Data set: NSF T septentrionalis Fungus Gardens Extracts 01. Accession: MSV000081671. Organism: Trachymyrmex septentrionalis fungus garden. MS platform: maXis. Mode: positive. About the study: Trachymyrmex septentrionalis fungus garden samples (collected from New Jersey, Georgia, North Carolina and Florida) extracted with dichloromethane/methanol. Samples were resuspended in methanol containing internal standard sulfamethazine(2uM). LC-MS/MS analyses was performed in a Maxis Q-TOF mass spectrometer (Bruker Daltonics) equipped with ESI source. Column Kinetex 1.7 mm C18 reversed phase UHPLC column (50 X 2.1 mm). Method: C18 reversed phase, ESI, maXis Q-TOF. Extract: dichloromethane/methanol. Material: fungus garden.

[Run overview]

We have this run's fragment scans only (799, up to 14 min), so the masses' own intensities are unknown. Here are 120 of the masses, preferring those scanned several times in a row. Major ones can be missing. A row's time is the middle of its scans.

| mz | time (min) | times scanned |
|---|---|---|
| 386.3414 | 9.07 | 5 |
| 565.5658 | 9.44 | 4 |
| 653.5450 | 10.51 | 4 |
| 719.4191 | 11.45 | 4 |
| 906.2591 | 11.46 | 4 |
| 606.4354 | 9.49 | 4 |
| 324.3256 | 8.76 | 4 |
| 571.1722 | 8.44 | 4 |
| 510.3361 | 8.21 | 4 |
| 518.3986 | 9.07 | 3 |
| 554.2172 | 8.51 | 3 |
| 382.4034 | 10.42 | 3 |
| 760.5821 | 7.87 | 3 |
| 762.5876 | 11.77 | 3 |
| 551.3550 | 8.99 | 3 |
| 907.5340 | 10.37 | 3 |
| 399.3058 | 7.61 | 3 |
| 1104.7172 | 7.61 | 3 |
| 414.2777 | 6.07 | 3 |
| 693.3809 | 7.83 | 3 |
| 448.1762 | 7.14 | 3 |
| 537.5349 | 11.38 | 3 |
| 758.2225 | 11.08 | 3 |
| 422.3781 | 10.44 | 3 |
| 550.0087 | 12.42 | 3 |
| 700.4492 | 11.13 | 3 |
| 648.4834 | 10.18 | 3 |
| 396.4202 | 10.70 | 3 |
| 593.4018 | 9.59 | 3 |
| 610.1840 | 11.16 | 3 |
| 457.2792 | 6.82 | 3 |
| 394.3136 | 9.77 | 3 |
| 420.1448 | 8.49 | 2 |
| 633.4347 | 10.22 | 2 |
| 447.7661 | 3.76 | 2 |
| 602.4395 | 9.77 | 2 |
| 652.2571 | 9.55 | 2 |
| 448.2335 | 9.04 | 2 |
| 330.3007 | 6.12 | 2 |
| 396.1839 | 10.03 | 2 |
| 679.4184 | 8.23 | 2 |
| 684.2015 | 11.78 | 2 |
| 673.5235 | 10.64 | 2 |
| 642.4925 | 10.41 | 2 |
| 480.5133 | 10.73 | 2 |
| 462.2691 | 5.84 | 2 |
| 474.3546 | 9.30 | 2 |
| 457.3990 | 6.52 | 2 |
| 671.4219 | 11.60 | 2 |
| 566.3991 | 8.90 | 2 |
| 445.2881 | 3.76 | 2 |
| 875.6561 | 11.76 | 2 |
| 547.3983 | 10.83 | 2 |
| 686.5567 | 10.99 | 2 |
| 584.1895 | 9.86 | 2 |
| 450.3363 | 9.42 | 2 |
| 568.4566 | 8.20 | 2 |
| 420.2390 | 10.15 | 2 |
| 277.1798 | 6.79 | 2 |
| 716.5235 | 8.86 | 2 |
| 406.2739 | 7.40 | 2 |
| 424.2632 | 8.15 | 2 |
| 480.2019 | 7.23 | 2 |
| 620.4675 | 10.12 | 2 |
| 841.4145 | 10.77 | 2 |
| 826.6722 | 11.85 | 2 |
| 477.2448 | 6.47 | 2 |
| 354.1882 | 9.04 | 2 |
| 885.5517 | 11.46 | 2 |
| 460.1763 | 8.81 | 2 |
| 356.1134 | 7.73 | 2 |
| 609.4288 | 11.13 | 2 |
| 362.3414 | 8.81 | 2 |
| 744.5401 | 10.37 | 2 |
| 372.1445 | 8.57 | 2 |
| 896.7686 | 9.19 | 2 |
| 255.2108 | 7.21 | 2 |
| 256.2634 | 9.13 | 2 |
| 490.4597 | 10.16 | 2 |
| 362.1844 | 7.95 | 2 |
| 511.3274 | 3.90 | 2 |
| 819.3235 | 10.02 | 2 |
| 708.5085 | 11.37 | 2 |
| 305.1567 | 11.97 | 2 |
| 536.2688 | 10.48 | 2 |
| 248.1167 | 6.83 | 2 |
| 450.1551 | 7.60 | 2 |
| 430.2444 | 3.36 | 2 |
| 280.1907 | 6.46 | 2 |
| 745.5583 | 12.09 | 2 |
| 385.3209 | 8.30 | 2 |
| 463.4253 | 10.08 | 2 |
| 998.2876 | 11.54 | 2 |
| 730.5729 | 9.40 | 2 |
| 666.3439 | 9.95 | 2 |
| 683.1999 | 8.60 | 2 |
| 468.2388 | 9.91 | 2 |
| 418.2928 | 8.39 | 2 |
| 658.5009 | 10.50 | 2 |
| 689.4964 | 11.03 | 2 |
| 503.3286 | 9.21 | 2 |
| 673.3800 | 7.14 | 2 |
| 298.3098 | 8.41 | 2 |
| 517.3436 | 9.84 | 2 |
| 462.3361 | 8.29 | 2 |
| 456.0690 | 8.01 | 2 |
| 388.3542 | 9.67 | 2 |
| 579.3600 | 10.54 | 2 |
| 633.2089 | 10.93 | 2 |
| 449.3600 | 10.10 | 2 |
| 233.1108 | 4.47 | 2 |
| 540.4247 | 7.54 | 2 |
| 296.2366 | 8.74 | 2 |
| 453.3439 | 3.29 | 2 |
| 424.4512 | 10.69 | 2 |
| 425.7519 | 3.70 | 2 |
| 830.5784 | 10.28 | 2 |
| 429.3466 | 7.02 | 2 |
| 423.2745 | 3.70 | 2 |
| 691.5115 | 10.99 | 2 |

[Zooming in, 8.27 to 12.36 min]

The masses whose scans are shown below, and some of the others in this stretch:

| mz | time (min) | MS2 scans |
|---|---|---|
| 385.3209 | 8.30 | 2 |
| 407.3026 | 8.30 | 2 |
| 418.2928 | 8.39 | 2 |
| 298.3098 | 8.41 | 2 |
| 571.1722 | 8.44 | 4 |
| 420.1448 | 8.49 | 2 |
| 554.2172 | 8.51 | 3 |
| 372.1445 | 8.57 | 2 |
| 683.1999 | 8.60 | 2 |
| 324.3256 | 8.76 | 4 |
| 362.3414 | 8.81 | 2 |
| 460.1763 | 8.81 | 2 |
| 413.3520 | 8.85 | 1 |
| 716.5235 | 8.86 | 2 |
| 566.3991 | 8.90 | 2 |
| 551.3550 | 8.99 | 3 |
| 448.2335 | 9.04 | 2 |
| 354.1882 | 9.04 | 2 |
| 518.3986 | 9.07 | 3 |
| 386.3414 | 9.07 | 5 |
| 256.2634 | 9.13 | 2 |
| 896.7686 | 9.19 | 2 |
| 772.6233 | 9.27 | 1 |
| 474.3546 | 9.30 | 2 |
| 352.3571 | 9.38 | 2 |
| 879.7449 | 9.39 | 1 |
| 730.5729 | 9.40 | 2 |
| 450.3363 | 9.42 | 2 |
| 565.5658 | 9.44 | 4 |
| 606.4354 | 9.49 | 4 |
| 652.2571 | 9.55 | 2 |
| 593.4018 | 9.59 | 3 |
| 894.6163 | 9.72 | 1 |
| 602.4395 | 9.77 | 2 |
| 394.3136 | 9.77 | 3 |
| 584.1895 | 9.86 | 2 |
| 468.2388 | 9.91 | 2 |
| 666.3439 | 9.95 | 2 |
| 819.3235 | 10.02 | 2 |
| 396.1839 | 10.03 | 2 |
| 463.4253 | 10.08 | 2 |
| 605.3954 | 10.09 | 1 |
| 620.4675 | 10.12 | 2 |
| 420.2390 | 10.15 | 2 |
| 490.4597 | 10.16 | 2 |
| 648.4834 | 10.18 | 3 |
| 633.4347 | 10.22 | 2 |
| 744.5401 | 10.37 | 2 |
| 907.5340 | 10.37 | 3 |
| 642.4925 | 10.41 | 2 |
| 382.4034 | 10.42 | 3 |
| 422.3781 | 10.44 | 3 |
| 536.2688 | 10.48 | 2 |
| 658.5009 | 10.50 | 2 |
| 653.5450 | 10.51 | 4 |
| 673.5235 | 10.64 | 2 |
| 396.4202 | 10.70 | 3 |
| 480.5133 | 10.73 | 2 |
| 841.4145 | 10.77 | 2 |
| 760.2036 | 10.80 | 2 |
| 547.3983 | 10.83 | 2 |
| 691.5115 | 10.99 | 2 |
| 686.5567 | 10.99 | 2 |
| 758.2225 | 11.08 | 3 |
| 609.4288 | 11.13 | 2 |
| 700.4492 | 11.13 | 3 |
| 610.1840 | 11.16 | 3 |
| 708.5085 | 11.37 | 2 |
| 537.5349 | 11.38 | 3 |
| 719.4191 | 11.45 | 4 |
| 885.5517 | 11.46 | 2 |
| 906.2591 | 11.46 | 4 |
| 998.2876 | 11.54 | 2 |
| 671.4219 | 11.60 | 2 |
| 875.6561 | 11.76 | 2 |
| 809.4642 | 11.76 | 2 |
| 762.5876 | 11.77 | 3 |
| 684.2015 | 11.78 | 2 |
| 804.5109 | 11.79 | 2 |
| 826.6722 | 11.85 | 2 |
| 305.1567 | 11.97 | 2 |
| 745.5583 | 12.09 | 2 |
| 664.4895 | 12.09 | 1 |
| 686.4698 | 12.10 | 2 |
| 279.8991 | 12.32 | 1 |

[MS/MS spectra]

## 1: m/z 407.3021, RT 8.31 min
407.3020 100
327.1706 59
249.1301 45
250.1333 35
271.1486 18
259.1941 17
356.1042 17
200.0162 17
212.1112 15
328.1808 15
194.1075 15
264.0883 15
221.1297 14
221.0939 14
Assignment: Tentative composition C25H40N2NaO+. Another ion of the same compound would help confirm this. Much of the strong signal is not assigned to this ion.

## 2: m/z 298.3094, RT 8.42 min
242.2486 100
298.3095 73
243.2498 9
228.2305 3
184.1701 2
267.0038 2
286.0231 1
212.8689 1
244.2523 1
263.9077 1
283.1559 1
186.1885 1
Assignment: The ion is C19H40NO+. Estimated probability 1.00.
Fragment ions:
  242.2486 = C15H32NO+
  298.3095 = C19H40NO+ precursor

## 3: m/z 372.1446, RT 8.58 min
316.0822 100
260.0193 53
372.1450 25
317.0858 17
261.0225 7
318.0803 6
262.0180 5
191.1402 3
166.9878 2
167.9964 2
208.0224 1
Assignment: Likely formula C21H25NOS2 ([M+H]+, ion C21H26NOS2+). Estimated probability 0.93. Likely class: Benzothiazoles.
Fragment ions:
  260.0193 = C13H10NOS2+
  316.0822 = C17H18NOS2+
  372.1450 = C21H26NOS2+ precursor
Ranked candidates for C21H25NOS2 [M+H]+:
  CC(C)(C)c1cc(Sc2nc3ccccc3s2)cc(C(C)(C)C)c1O (in silico), p=19%
  CC(C)(C)c1cc(Sc2nc3ccccc3s2)c(O)c(C(C)(C)C)c1 (in silico), p=4%
  other, p=77%

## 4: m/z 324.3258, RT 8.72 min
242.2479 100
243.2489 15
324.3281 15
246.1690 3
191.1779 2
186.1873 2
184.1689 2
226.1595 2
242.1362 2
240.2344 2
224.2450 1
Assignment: Likely formula C21H41NO ([M+H]+, ion C21H42NO+). Estimated probability 0.95.
Fragment ions:
  242.2479 = C15H32NO+
  324.3281 = C21H42NO+ precursor
Ranked candidates for C21H41NO [M+H]+:
  CCCCCCCCCCCCCCC(=O)NC1CCCCC1 (in silico), p=10%
  other, p=90%

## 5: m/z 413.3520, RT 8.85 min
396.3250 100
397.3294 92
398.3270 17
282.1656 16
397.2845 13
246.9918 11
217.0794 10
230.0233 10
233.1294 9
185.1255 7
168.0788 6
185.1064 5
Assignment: Likely formula C27H44N2O ([M+H]+, ion C27H45N2O+).

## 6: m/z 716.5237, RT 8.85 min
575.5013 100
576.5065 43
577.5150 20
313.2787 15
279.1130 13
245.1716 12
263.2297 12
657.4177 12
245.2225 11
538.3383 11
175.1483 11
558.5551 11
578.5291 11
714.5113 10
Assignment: PE 34:2, C39H74NO8P, [M+H]+; phosphatidylethanolamine by its class-specific fragments.
Fragment ions:
  175.1483 = C13H19+
  279.1130 = C15H20O3P+
  575.5013 = C37H67O4+

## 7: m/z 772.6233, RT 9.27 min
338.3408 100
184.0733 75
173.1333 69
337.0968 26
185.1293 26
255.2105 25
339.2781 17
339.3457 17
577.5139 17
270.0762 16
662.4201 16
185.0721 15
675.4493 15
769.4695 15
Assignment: Lipid: PC O-36:2 (C44H86NO7P, [M+H]+).
Fragment ions:
  173.1333 = C13H17+
  184.0733 = C5H15NO4P+
  255.2105 = C19H27+
  338.3408 = C22H44NO+

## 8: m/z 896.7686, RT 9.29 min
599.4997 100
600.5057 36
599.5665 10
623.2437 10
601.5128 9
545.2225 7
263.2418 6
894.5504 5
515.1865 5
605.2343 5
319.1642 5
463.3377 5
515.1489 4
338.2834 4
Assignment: [M+NH4]+ of TG 54:6, C57H98O6 (rule-based lipid annotation).
Fragment ions:
  338.2834 = C24H36N+
  463.3377 = C35H43+

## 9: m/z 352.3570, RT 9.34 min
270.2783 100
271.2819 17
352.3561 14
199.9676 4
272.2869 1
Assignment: Likely formula C23H45NO ([M+H]+, ion C23H46NO+). Estimated probability 0.91.
Fragment ions:
  270.2783 = C17H36NO+
  352.3561 = C23H46NO+ precursor
Ranked candidates for C23H45NO [M+H]+:
  N-cyclohexylheptadecanamide, CCCCCCCCCCCCCCCCC(=O)NC1CCCCC1, p=25%
  CCCCCCCCCCCCCCCC(=O)N(C)C1CCCCC1 (in silico), p=4%
  other, p=71%

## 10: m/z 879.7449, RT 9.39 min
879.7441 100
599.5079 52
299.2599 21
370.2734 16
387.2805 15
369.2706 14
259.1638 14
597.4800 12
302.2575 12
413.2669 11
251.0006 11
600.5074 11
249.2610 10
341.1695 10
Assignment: Tentative composition C57H99O6+.

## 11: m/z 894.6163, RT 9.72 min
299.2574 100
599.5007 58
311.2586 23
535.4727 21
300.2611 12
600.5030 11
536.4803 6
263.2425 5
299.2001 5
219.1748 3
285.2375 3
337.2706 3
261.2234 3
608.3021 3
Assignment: DGDG 15:0_16:1, C46H84O15, [M+NH4]+; digalactosyldiacylglycerol by its class-specific fragments.
Fragment ions:
  299.2001 = C20H27O2+
  299.2574 = C18H35O3+
  311.2586 = C19H35O3+
  535.4727 = C34H63O4+

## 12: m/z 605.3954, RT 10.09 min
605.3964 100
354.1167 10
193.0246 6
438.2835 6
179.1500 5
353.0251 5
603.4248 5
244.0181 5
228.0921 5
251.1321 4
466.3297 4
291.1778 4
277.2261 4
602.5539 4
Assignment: Tentative composition C40H54NaO3+. Another ion of the same compound would help confirm this.

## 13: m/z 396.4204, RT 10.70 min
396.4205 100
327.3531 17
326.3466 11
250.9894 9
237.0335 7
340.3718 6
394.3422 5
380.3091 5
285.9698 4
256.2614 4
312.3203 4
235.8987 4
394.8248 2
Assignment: Tentative composition C26H54NO+. This scan alone may not settle the call.

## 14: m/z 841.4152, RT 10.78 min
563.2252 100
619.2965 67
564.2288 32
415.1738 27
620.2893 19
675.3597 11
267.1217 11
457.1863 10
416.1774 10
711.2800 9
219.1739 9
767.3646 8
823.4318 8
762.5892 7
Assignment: Tentatively CC(C)(C)c1cc(CCC(=O)OCC(COC(=O)CCc2ccc(O)cc2)(COC(=O)CCc2ccc(O)cc2)COC(=O)CCc2ccc(O)cc2)cc(C(C)(C)C)c1O (C49H60O12, [M+H]+). Estimated probability 0.59. Likely class: Carboxylic acids and derivatives. This scan alone may not settle the call.
Fragment ions:
  219.1739 = C15H23O+
  267.1217 = C14H19O5+
  415.1738 = C23H27O7+
  457.1863 = C25H29O8+
  563.2252 = C32H35O9+
  711.2800 = C41H43O11+
Ranked candidates for C49H60O12 [M+H]+:
  CC(C)(C)c1cc(CCC(=O)OCC(COC(=O)CCc2ccc(O)cc2)(COC(=O)CCc2ccc(O)cc2)COC(=O)CCc2ccc(O)cc2)cc(C(C)(C)C)c1O, p=59%
  other, p=41%

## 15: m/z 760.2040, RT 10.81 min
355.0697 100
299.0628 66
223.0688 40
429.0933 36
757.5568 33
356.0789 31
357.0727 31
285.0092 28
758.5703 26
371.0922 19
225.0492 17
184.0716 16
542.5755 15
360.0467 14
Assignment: Reads as siloxane background ion. This scan alone may not settle the call. Estimated probability 0.93.

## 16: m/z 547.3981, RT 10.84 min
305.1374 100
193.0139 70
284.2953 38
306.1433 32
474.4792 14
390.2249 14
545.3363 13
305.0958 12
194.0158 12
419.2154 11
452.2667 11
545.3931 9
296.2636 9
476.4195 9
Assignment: Tentatively Tris(2-ethylhexyl)trimellitate, CCCCC(CC)COC(=O)c1ccc(C(=O)OCC(CC)CCCC)c(C(=O)OCC(CC)CCCC)c1 or a related isomer (C33H54O6, [M+H]+). Estimated probability 0.58. Likely class: Benzene and substituted derivatives.
Fragment ions:
  193.0139 = C9H5O5+
  305.1374 = C17H21O5+
Ranked candidates for C33H54O6 [M+H]+:
  Tris(2-ethylhexyl)trimellitate, CCCCC(CC)COC(=O)c1ccc(C(=O)OCC(CC)CCCC)c(C(=O)OCC(CC)CCCC)c1, p=31%
  trioctyl benzene-1,2,4-tricarboxylate, CCCCCCCCOC(=O)c1ccc(C(=O)OCCCCCCCC)c(C(=O)OCCCCCCCC)c1, p=26%
  CCCCCC(C)COC(=O)c1ccc(C(=O)OCCC(C)CCCC)c(C(=O)OCCCCC(C)CC)c1, p=5%
  other, p=38%

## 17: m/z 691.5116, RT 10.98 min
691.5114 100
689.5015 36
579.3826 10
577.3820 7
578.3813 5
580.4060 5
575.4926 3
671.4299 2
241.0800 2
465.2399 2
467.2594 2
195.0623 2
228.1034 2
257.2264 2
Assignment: Tentative composition C39H72NaO8+. Another ion of the same compound would help confirm this.

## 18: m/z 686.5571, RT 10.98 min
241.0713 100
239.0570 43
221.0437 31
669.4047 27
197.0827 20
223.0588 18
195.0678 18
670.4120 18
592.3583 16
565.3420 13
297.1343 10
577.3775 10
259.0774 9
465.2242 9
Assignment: Tentative composition C39H76NO8+. This scan alone may not settle the call. Estimated probability 0.78.
Fragment ions:
  195.0678 = C13H9NO+•
  197.0827 = C13H11NO+•
  221.0437 = C11H9O5+
  223.0588 = C11H11O5+
  241.0713 = C11H13O6+
  297.1343 = C15H21O6+

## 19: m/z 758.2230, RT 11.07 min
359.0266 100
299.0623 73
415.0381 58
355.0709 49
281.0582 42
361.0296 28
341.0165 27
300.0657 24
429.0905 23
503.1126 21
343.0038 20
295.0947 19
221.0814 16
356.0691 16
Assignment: Reads as siloxane background ion. This scan alone may not settle the call. Estimated probability 0.93.

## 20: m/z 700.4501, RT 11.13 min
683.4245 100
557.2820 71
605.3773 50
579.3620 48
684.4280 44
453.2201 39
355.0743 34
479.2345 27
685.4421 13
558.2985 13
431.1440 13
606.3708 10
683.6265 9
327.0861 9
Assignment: Precursor loses NH3 to 683.4245. No confident formula. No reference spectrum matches.

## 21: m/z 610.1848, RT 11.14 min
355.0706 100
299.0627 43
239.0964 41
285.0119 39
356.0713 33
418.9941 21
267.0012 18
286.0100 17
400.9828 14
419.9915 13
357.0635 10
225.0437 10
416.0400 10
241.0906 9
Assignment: Reads as siloxane background ion. This scan alone may not settle the call. Estimated probability 0.93.

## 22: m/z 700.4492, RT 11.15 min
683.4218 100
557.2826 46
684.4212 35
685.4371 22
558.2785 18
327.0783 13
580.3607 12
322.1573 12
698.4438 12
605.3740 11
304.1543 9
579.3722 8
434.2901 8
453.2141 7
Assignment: Precursor loses NH3 to 683.4218. No confident formula. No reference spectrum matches.

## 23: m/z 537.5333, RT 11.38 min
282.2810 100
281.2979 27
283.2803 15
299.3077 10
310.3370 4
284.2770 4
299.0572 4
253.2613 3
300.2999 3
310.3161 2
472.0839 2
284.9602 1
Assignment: The ion is C34H69N2O2+. This scan alone may not settle the call.

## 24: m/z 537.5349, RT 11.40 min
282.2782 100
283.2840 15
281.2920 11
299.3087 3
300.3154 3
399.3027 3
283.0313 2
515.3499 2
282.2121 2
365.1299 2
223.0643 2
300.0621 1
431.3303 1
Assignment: Tentatively N-[2-(hexadecanoylamino)ethyl]hexadecanamide, CCCCCCCCCCCCCCCC(=O)NCCNC(=O)CCCCCCCCCCCCCCC or a related isomer (C34H68N2O2, [M+H]+). This scan alone may not settle the call. Estimated probability 0.53.
Fragment ions:
  282.2782 = C18H36NO+

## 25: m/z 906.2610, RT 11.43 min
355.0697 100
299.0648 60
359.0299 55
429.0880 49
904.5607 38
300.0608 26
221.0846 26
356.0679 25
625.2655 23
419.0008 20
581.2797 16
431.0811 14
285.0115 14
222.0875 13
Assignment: Reads as siloxane background ion. This scan alone may not settle the call. Estimated probability 0.93.

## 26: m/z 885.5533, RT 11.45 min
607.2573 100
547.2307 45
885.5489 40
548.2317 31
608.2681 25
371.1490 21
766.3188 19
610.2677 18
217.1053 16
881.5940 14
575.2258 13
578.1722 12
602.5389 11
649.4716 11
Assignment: Likely formula C55H72N4O6 ([M+H]+, ion C55H73N4O6+). Estimated probability 0.79. Likely class: Tetrapyrroles and derivatives.
Fragment ions:
  548.2317 = C34H32N2O5+•
  575.2258 = C34H31N4O5+
  607.2573 = C35H35N4O6+
  649.4716 = C44H61N2O2+
  885.5489 = C55H73N4O6+ precursor

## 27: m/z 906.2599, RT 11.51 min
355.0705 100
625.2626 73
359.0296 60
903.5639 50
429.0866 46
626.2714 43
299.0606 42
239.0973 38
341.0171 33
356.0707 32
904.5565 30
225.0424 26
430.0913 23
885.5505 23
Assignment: Reads as siloxane background ion. Estimated probability 0.95.

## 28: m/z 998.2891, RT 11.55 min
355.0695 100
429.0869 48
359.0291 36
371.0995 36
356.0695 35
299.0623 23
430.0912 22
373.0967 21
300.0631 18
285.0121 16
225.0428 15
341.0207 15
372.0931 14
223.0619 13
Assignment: Reads as siloxane background ion. Estimated probability 0.95.

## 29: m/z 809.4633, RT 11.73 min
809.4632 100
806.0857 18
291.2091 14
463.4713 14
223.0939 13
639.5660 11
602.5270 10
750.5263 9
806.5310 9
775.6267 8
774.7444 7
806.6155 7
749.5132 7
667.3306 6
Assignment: Tentative composition C41H70NaO14+. This scan alone may not settle the call.

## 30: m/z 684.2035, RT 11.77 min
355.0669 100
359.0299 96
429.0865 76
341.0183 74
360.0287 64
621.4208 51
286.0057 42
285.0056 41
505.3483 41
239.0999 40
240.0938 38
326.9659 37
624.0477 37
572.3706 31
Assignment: Reads as siloxane background ion. This scan alone may not settle the call. Estimated probability 0.93.

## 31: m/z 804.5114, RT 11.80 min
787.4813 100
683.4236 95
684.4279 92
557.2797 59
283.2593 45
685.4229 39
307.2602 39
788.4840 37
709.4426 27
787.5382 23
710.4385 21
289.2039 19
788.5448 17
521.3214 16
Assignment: Tentative composition C41H74NO14+. Another ion of the same compound would help confirm this. Estimated probability 0.64.
Fragment ions:
  289.2039 = C18H27NO2+•
  557.2797 = C24H45O14+
  787.4813 = C41H71O14+

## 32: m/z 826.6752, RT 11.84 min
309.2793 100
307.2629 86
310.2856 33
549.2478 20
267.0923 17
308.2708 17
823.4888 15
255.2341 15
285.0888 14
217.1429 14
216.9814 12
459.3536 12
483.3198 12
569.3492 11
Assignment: Tentative composition C48H92NO9+. Another ion of the same compound would help confirm this. Estimated probability 0.60.
Fragment ions:
  217.1429 = C11H21O4+
  307.2629 = C20H35O2+
  309.2793 = C20H37O2+
  483.3198 = C26H45NO7+•

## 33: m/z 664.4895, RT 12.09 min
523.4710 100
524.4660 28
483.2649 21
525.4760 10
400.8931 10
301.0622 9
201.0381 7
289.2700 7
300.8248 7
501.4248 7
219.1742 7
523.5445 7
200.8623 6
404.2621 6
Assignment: Fragments are those of a phosphatidylethanolamine. Mass fits PE 30:0, C35H70NO8P, as [M+H]+.
Fragment ions:
  219.1742 = C15H23O+
  523.4710 = C33H63O4+
  524.4660 = C32H62NO4+

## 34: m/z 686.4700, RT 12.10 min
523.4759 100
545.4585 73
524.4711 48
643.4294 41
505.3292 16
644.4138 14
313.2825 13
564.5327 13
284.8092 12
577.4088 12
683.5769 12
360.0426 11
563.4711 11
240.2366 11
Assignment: Elutes with scan 33, and together they fit one molecule, C35H70NO8P, as [M+H]+ there and [M+Na]+ here. That would make the ion C35H70NNaO8P+.

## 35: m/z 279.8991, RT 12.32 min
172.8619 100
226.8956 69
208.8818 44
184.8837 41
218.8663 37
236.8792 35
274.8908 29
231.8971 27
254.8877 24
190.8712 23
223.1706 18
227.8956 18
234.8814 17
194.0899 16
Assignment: Reads as inorganic or metal-containing ion. Estimated probability 0.65.

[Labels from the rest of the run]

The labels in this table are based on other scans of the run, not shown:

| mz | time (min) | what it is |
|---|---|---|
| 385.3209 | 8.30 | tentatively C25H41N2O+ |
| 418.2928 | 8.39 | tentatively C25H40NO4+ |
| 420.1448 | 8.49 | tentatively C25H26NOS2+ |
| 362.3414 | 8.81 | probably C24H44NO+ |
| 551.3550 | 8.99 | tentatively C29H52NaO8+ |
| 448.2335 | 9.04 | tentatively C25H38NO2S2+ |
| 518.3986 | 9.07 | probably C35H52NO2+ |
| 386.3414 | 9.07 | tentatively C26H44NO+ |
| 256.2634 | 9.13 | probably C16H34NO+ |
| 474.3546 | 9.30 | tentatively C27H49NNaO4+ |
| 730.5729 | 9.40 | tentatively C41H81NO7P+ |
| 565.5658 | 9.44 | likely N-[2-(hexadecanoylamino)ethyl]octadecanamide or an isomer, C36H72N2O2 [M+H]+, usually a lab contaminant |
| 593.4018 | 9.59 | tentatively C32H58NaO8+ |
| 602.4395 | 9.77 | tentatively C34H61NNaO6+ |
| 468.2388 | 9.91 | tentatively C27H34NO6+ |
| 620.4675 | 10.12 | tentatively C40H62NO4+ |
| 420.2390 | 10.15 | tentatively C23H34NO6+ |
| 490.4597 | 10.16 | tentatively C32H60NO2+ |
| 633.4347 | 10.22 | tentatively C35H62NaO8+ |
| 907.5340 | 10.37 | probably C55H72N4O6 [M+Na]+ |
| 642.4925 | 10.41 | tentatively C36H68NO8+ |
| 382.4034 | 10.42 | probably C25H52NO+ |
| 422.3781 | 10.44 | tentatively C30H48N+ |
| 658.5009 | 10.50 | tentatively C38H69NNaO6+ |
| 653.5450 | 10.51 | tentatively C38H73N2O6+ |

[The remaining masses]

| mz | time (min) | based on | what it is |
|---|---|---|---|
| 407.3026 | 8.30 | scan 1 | tentatively C25H40N2NaO+ (the spectrum may be mixed) |
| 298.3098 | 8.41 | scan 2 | C19H40NO+ |
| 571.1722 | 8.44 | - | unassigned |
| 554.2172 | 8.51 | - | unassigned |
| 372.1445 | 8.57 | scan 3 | probably C21H25NOS2 [M+H]+ |
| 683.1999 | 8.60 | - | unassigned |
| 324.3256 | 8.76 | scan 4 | probably C21H41NO [M+H]+ |
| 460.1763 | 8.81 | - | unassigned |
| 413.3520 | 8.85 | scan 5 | probably C27H44N2O [M+H]+ |
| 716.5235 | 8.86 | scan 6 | PE 34:2, C39H74NO8P [M+H]+ |
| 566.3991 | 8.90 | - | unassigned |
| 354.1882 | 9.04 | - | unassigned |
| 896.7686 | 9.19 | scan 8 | TG 54:6, C57H98O6 [M+NH4]+ |
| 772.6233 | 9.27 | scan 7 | PC O-36:2, C44H86NO7P [M+H]+ |
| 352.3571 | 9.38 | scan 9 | probably C23H45NO [M+H]+ |
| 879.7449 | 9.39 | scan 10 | tentatively C57H99O6+ |
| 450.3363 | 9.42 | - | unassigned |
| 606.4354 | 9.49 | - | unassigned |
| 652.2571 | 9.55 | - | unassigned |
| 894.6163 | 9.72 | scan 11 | DGDG 15:0_16:1, C46H84O15 [M+NH4]+ |
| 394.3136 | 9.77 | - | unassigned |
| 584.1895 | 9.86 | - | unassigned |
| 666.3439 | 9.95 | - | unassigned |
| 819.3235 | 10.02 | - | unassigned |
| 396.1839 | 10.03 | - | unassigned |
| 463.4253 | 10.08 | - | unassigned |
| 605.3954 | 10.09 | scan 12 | tentatively C40H54NaO3+ |
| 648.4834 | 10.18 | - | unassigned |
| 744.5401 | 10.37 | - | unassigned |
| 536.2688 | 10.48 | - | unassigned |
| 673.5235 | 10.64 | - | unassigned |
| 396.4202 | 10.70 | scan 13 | tentatively C26H54NO+ |
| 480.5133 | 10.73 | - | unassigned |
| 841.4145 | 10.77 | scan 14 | tentatively CC(C)(C)c1cc(CCC(=O)OCC(COC(=O)CCc2ccc(O)cc2)(COC(=O)CCc2ccc(O)cc2)COC(=O)CCc2ccc(O)cc2)cc(C(C)(C)C)c1O, C49H60O12 [M+H]+, usually a lab contaminant |
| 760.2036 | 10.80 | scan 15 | probably a siloxane background ion |
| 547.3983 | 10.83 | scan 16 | tentatively Tris(2-ethylhexyl)trimellitate or an isomer, C33H54O6 [M+H]+, usually a lab contaminant |
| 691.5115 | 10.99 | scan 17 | tentatively C39H72NaO8+ |
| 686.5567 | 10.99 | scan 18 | tentatively C39H76NO8+ |
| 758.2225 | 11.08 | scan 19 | probably a siloxane background ion |
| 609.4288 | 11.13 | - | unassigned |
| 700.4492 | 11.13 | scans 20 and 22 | unassigned |
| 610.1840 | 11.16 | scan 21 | probably a siloxane background ion |
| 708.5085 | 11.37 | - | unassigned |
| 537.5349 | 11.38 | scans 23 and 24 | tentatively N-[2-(hexadecanoylamino)ethyl]hexadecanamide or an isomer, C34H68N2O2 [M+H]+, usually a lab contaminant |
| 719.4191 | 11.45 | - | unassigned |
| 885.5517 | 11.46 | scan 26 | probably C55H72N4O6 [M+H]+ |
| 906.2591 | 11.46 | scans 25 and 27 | probably a siloxane background ion |
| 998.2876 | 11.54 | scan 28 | probably a siloxane background ion |
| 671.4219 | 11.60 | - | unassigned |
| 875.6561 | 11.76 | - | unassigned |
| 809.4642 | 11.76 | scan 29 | tentatively C41H70NaO14+ |
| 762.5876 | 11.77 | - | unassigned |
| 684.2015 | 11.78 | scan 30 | probably a siloxane background ion |
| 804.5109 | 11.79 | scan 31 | tentatively C41H74NO14+ |
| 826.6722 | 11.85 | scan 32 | tentatively C48H92NO9+ |
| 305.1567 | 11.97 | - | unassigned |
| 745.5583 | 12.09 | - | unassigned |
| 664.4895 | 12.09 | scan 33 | PE 30:0, C35H70NO8P [M+H]+ |
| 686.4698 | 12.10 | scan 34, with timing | probably [M+Na]+ of the molecule that gives 664.4895 (PE 30:0) |
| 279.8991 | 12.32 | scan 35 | probably an inorganic or metal-containing ion |

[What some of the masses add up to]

- At 12.09 min, 2 masses probably come from one molecule, PE 30:0 (C35H70NO8P): 664.4895 [M+H]+ and 686.4698 [M+Na]+.